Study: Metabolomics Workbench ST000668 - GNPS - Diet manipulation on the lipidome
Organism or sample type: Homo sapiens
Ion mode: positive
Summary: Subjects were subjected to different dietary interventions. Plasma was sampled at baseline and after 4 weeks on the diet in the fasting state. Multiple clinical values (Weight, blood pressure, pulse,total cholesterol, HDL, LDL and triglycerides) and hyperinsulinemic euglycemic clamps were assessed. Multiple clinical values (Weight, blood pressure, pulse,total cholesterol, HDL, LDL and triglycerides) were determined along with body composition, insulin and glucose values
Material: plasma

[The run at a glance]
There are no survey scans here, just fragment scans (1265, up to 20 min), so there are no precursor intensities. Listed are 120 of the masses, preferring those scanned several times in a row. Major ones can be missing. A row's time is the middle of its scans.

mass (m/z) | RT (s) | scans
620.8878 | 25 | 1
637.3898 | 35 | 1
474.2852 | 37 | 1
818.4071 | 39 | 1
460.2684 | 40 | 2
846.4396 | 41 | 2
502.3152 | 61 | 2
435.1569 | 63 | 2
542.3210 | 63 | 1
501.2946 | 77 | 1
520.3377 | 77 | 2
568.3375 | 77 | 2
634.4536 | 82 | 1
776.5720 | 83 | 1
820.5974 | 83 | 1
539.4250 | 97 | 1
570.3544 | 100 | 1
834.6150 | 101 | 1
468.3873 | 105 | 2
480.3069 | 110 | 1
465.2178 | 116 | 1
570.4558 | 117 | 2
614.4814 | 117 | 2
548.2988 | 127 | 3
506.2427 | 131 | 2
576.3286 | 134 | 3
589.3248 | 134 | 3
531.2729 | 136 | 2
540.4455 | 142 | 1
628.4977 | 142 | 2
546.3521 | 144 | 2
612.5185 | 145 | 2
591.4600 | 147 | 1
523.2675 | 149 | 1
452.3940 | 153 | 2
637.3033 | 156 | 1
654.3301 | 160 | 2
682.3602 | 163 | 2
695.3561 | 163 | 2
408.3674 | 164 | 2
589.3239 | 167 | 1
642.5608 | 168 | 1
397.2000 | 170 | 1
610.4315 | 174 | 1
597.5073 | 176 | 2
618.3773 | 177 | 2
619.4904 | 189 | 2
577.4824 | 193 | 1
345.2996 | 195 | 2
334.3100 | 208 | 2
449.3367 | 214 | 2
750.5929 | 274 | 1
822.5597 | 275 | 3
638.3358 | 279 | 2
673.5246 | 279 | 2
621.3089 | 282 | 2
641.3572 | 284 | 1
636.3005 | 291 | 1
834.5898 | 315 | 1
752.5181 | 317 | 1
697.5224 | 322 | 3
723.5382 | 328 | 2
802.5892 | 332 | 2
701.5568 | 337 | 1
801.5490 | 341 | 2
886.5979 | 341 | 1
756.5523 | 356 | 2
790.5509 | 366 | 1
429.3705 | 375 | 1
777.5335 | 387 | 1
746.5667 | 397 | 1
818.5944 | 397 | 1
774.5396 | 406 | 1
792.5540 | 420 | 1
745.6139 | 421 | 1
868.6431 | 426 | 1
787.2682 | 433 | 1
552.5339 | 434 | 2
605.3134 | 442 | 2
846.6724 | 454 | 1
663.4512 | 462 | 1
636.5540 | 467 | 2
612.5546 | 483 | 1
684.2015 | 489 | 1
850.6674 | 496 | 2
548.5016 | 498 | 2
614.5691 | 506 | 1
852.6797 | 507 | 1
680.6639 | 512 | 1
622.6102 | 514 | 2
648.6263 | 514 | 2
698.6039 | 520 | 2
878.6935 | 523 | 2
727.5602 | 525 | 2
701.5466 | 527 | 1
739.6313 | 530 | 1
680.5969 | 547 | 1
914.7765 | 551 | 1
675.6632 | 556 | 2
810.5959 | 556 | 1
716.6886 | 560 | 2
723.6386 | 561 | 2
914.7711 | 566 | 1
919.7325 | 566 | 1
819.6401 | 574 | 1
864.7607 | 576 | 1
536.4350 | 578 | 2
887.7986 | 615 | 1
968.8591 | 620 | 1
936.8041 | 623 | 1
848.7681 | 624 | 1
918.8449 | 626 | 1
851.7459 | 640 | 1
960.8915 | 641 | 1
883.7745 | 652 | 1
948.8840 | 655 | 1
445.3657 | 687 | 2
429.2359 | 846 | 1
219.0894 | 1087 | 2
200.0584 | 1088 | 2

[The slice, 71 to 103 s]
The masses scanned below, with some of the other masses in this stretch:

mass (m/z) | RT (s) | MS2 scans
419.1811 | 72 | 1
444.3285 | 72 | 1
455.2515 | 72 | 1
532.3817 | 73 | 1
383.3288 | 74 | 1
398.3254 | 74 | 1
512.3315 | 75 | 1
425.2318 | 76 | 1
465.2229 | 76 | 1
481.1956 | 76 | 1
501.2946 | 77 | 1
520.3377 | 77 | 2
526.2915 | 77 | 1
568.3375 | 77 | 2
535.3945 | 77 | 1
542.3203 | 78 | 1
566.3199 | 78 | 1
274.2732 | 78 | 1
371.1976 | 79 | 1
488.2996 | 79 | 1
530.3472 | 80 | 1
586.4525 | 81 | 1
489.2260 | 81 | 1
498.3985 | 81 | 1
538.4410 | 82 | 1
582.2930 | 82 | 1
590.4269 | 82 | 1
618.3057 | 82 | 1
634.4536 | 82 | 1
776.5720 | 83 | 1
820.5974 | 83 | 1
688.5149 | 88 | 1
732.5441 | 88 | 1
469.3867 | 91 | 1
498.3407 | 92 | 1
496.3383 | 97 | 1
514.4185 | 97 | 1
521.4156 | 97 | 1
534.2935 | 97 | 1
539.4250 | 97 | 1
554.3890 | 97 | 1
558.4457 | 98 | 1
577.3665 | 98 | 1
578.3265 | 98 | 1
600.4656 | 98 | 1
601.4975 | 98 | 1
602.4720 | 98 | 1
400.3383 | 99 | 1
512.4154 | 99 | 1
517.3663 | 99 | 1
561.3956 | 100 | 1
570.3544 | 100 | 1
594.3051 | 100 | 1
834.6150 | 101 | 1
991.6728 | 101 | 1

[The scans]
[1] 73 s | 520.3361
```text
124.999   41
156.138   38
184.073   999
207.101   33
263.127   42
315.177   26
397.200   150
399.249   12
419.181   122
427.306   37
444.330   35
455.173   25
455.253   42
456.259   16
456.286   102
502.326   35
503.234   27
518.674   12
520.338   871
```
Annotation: Best ion formula, uncertain: C26H51NO7P+. Confidence 0.55. Likely class: Glycerophospholipids.
Peak assignments:
- 124.999 = C2H6O4P+
- 184.073 = C5H15NO4P+
- 263.127 = C15H19O4+
- 456.286 = C24H43NO5P+
- 520.338 = C26H51NO7P+ (precursor)

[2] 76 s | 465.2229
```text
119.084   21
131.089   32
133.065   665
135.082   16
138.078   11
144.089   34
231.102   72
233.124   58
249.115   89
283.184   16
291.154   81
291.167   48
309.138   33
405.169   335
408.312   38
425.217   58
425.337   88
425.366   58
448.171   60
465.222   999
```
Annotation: Best ion formula, uncertain: C26H34NaO6+. A better scan would help confirm this. Confidence 0.76.
Peak assignments:
- 133.065 = C9H9O+
- 231.102 = C14H15O3+
- 405.169 = C23H26NaO5+ (C3H8O lost)
- 465.222 = C26H34NaO6+ (precursor)

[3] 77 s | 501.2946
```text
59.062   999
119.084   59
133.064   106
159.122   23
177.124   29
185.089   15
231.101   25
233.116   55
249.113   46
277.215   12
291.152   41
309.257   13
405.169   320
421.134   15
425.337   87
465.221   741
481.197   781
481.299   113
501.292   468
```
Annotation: Best ion formula, uncertain: C28H41N2O6+. Another ion of the same compound would help confirm this. Some main peaks are unassigned, so the spectrum may be mixed.

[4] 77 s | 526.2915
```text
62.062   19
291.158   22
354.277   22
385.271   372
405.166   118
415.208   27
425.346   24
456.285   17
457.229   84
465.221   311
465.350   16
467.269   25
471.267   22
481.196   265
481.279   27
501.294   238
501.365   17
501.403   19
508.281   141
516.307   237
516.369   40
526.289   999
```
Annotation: Best ion formula, uncertain: C27H45NO7P+.

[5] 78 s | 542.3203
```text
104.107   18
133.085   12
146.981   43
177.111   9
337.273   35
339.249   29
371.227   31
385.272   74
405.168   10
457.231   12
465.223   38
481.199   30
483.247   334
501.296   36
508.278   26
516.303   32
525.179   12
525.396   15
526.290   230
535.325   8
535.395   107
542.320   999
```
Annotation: Tentatively the lipid LPC 18:2 (C26H50NO7P, [M+Na]+). Confidence 0.59.
Peak assignments:
- 104.107 = C5H14NO+
- 146.981 = C2H5NaO4P+
- 337.273 = C21H37O3+
- 339.249 = C18H36NaO4+
- 483.247 = C23H41NaO7P+ (C3H9N lost)
- 516.303 = C24H48NNaO7P+ (C2H2 lost)
- 526.290 = C25H46NNaO7P+ (CH4 lost)
- 542.320 = C26H50NNaO7P+ (precursor)

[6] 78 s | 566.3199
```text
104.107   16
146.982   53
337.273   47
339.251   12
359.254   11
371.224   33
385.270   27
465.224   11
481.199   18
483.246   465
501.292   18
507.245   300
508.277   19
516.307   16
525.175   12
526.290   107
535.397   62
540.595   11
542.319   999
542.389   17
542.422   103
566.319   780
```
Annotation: The ion is C28H50NNaO7P+.

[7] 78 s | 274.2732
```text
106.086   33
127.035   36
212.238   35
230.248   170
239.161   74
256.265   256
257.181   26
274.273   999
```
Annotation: The ion is C16H36NO2+. A better scan would help confirm this.

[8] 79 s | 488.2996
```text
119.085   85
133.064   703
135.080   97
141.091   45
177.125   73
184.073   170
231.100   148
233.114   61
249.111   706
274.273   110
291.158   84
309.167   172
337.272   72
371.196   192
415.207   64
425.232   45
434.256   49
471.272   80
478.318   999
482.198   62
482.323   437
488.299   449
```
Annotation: Best ion formula, uncertain: C28H42NO6+. Confidence 0.50.
Peak assignments:
- 119.085 = C9H11+
- 133.064 = C9H9O+
- 135.080 = C9H11O+
- 141.091 = C8H13O2+
- 231.100 = C14H15O3+
- 249.111 = C14H17O4+
- 274.273 = C16H36NO2+
- 291.158 = C17H23O4+
- 337.272 = C21H37O3+
- 425.232 = C26H33O5+
- 434.256 = C24H36NO6+ (C4H6 lost)
- 471.272 = C28H39O6+ (NH3 lost)
- 488.299 = C28H42NO6+ (precursor)

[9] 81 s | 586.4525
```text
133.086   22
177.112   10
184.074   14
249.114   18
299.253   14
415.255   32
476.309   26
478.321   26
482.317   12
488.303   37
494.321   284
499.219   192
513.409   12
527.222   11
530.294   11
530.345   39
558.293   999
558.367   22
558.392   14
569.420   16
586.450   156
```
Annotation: Best ion formula, uncertain: C29H64NO10+. A better scan would help confirm this. Some main peaks are unassigned, so the spectrum may be mixed.

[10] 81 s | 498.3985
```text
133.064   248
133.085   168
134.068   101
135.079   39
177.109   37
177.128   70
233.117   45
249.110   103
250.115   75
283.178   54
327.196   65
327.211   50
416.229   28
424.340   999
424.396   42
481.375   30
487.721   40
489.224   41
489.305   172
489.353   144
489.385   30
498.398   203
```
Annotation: The ion is C25H56NO8+. A better scan would help confirm this.

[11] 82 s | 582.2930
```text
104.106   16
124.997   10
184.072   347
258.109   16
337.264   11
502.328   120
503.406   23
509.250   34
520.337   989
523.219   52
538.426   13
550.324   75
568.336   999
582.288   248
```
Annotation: Best ion formula, uncertain: C28H50KNO7P+. Another ion of the same compound would help confirm this. Some main peaks are unassigned, so the spectrum may be mixed.

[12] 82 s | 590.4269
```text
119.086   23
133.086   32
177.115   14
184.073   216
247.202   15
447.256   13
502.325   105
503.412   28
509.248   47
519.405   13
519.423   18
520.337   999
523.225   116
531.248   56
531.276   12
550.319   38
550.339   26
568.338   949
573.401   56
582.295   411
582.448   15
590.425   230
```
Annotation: Best ion formula, uncertain: C31H60NO9+. A better scan would help confirm this. Some main peaks are unassigned, so the spectrum may be mixed.

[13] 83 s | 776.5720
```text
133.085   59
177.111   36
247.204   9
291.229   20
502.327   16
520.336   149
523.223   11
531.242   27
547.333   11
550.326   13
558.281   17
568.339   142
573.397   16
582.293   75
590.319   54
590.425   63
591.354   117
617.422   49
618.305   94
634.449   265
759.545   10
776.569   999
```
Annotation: Best ion formula, uncertain: C38H82NO14+. This spectrum alone may not be enough to confirm it.

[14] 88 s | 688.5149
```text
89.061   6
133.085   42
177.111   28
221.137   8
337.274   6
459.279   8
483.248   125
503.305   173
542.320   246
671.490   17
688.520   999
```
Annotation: Likely formula C34H70O12 ([M+NH4]+, ion C34H74NO12+).

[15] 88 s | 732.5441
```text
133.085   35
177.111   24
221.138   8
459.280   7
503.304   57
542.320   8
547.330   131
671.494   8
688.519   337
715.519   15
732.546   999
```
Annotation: Best ion formula, uncertain: C36H78NO13+. A better scan would help confirm this.

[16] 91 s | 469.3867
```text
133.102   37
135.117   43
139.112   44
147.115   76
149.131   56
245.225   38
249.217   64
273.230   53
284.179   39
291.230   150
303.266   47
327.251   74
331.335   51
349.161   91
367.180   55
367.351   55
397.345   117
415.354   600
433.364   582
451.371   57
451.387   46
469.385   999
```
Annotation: Losses from the precursor: 3 H2O to 415.354. Fragments with one fitting formula: 149.131 C11H17+, 139.112 C9H15O+, 135.117 C10H15+, 133.102 C10H13+.

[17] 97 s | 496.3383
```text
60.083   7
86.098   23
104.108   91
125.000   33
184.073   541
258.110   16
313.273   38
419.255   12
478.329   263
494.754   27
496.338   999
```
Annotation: Level 3: LPC 16:0 | C24H50NO7P | [M+H]+. The spectrum gives chain length, not branching or attachment site.
Peak assignments:
- 104.108 = C5H14NO+
- 125.000 = C2H6O4P+
- 184.073 = C5H15NO4P+
- 313.273 = C19H37O3+
- 478.329 = C24H49NO6P+ (H2O lost)
- 496.338 = C24H51NO7P+ (precursor)

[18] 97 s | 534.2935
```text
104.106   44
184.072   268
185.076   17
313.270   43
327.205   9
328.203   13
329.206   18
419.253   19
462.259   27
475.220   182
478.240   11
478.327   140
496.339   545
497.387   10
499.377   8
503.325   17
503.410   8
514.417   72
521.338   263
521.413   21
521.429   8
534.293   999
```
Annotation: Elutes with scan 17, and together they fit one molecule, C24H50NO7P, as [M+H]+ there and [M+K]+ here. Without that clue: Losses from the precursor: C3H9N to 475.220. Fragments with one fitting formula: 104.106 C5H14NO+.

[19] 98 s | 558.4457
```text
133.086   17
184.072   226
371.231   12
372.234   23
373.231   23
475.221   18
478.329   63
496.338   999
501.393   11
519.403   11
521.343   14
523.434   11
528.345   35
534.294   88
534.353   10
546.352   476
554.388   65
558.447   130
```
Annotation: Best ion formula, uncertain: C28H62NO9+. What was isolated is the M+2 isotope of that ion.

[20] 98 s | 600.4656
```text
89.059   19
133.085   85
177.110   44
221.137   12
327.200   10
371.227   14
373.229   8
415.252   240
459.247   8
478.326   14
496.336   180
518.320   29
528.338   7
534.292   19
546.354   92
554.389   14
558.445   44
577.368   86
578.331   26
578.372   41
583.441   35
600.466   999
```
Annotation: [M+NH4]+ of C30H62O10; a weak lead is Polidocanol, CCCCCCCCCCCCOCCOCCOCCOCCOCCOCCOCCOCCOCCO or something close to it.

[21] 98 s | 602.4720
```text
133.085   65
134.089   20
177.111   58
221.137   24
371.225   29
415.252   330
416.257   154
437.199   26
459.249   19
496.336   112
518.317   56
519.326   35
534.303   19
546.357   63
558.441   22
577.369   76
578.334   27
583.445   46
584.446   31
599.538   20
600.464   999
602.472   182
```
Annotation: Likely formula C30H62O10 ([M+NH4]+, ion C30H66NO10+). What was isolated is the M+2 isotope of that ion. Confidence 0.73.

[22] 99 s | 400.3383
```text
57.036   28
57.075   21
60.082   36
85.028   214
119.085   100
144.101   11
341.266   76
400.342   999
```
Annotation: The ion is C23H46NO4+. A better scan would help confirm this. Confidence 0.91.
Peak assignments:
- 85.028 = C4H5O2+
- 119.085 = C9H11+
- 400.342 = C23H46NO4+ (precursor)

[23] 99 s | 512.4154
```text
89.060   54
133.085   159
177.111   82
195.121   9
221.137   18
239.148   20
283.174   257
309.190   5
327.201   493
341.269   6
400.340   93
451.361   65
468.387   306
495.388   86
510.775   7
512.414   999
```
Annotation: Likely formula C26H54O8 ([M+NH4]+, ion C26H58NO8+). Confidence 0.93. Likely class: Organooxygen compounds.
Peak assignments:
- 89.060 = C4H9O2+
- 133.085 = C6H13O3+
- 177.111 = C8H17O4+
- 239.148 = C10H23O6+
- 283.174 = C12H27O7+
- 327.201 = C14H31O8+
- 400.340 = C23H46NO4+
- 451.361 = C24H51O7+ (C2H7NO lost)
- 495.388 = C26H55O8+ (NH3 lost)
- 512.414 = C26H58NO8+ (precursor)
Possible structures for C26H54O8 [M+NH4]+ (probability):
- Dodecylheptaglycol, CCCCCCCCCCCCOCCOCCOCCOCCOCCOCCOCCO: 0.18
- CCCCCCCCCCC(C)OCCOCCOCCOCCOCCOCCOCCO (in silico): 0.07
- CCCCCCCC(CCCC)OCCOCCOCCOCCOCCOCCOCCO: 0.06
- other: 0.69

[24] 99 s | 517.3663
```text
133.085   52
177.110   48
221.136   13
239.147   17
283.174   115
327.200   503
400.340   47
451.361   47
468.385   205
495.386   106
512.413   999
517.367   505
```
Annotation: Best ion formula, uncertain: C26H54NaO8+. Another ion of the same compound would help confirm this. Some main peaks are unassigned, so the spectrum may be mixed.

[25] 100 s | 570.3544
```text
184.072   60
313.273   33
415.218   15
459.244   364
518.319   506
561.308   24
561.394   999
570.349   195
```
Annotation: Best ion formula, uncertain: C30H53NO7P+. A better scan would help confirm this. Some main peaks are unassigned, so the spectrum may be mixed.

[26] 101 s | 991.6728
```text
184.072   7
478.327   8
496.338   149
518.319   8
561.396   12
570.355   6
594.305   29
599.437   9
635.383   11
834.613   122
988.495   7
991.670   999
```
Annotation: Comes out with scan 17, and the two masses fit one molecule, C24H50NO7P, as [M+H]+ there and [2M+H]+ here. Tentatively the lipid LPC 16:0 (C24H50NO7P, [2M+H]+). Another ion of the same compound would help confirm this. Confidence 0.56.
Peak assignments:
- 184.072 = C5H15NO4P+
- 478.327 = C24H49NO6P+
- 496.338 = C24H51NO7P+
- 561.396 = C30H57O9+
- 834.613 = C45H90NO8P2+
- 991.670 = C48H101N2O14P2+ (precursor)

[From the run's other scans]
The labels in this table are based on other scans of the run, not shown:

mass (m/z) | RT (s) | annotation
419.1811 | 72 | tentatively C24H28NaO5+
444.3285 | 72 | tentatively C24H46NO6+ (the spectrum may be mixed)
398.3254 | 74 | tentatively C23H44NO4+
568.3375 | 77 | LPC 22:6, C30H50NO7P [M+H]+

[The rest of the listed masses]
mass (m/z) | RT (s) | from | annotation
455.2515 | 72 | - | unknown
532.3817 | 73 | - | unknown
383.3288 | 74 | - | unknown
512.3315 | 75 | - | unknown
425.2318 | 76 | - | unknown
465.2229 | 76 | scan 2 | tentatively C26H34NaO6+
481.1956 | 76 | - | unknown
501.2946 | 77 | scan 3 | tentatively C28H41N2O6+ (the spectrum may be mixed)
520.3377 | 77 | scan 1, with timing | probably [M+H]+ of the molecule that gives 542.3203 (tentatively LPC 18:2)
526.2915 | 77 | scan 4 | tentatively C27H45NO7P+
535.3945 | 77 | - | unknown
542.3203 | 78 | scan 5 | tentatively LPC 18:2, C26H50NO7P [M+Na]+
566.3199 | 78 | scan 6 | probably C28H50NNaO7P+
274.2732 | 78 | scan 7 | probably C16H36NO2+
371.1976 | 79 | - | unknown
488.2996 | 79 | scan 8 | tentatively C28H42NO6+
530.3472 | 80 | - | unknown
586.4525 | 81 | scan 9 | tentatively C29H64NO10+ (the spectrum may be mixed)
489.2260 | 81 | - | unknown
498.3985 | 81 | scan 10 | probably C25H56NO8+
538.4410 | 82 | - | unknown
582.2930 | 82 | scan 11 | tentatively C28H50KNO7P+ (the spectrum may be mixed)
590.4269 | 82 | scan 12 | tentatively C31H60NO9+ (the spectrum may be mixed)
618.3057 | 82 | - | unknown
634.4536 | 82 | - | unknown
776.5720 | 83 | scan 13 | tentatively C38H82NO14+
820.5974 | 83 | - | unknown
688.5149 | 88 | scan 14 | probably C34H70O12 [M+NH4]+
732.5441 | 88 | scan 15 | tentatively C36H78NO13+
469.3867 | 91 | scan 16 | unknown
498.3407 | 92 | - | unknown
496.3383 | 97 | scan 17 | LPC 16:0, C24H50NO7P [M+H]+
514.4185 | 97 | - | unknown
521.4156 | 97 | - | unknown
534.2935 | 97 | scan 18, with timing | probably [M+K]+ of the molecule that gives 496.3383 (LPC 16:0)
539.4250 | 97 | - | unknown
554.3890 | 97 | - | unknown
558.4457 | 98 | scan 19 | perhaps an isotope peak of C28H62NO9+
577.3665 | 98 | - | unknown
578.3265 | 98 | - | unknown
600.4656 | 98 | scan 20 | tentatively Polidocanol or an isomer, C30H62O10 [M+NH4]+, usually a lab contaminant
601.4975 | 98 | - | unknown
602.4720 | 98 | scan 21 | perhaps an isotope peak of C30H66NO10+
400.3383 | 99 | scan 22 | probably C23H46NO4+
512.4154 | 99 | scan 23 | probably C26H54O8 [M+NH4]+
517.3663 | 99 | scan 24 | tentatively C26H54NaO8+ (the spectrum may be mixed)
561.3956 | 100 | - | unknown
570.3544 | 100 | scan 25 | tentatively C30H53NO7P+ (the spectrum may be mixed)
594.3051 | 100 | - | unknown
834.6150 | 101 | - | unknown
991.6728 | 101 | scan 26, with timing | probably [2M+H]+ of the molecule that gives 496.3383 (LPC 16:0)

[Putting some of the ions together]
- At 78 s, 2 masses probably come from one molecule, tentatively LPC 18:2 (C26H50NO7P): 542.3203 [M+Na]+ and 520.3377 [M+H]+.
- At 97 s, 3 masses probably come from one molecule, LPC 16:0 (C24H50NO7P): 496.3383 [M+H]+, 534.2935 [M+K]+ and 991.6728 [2M+H]+.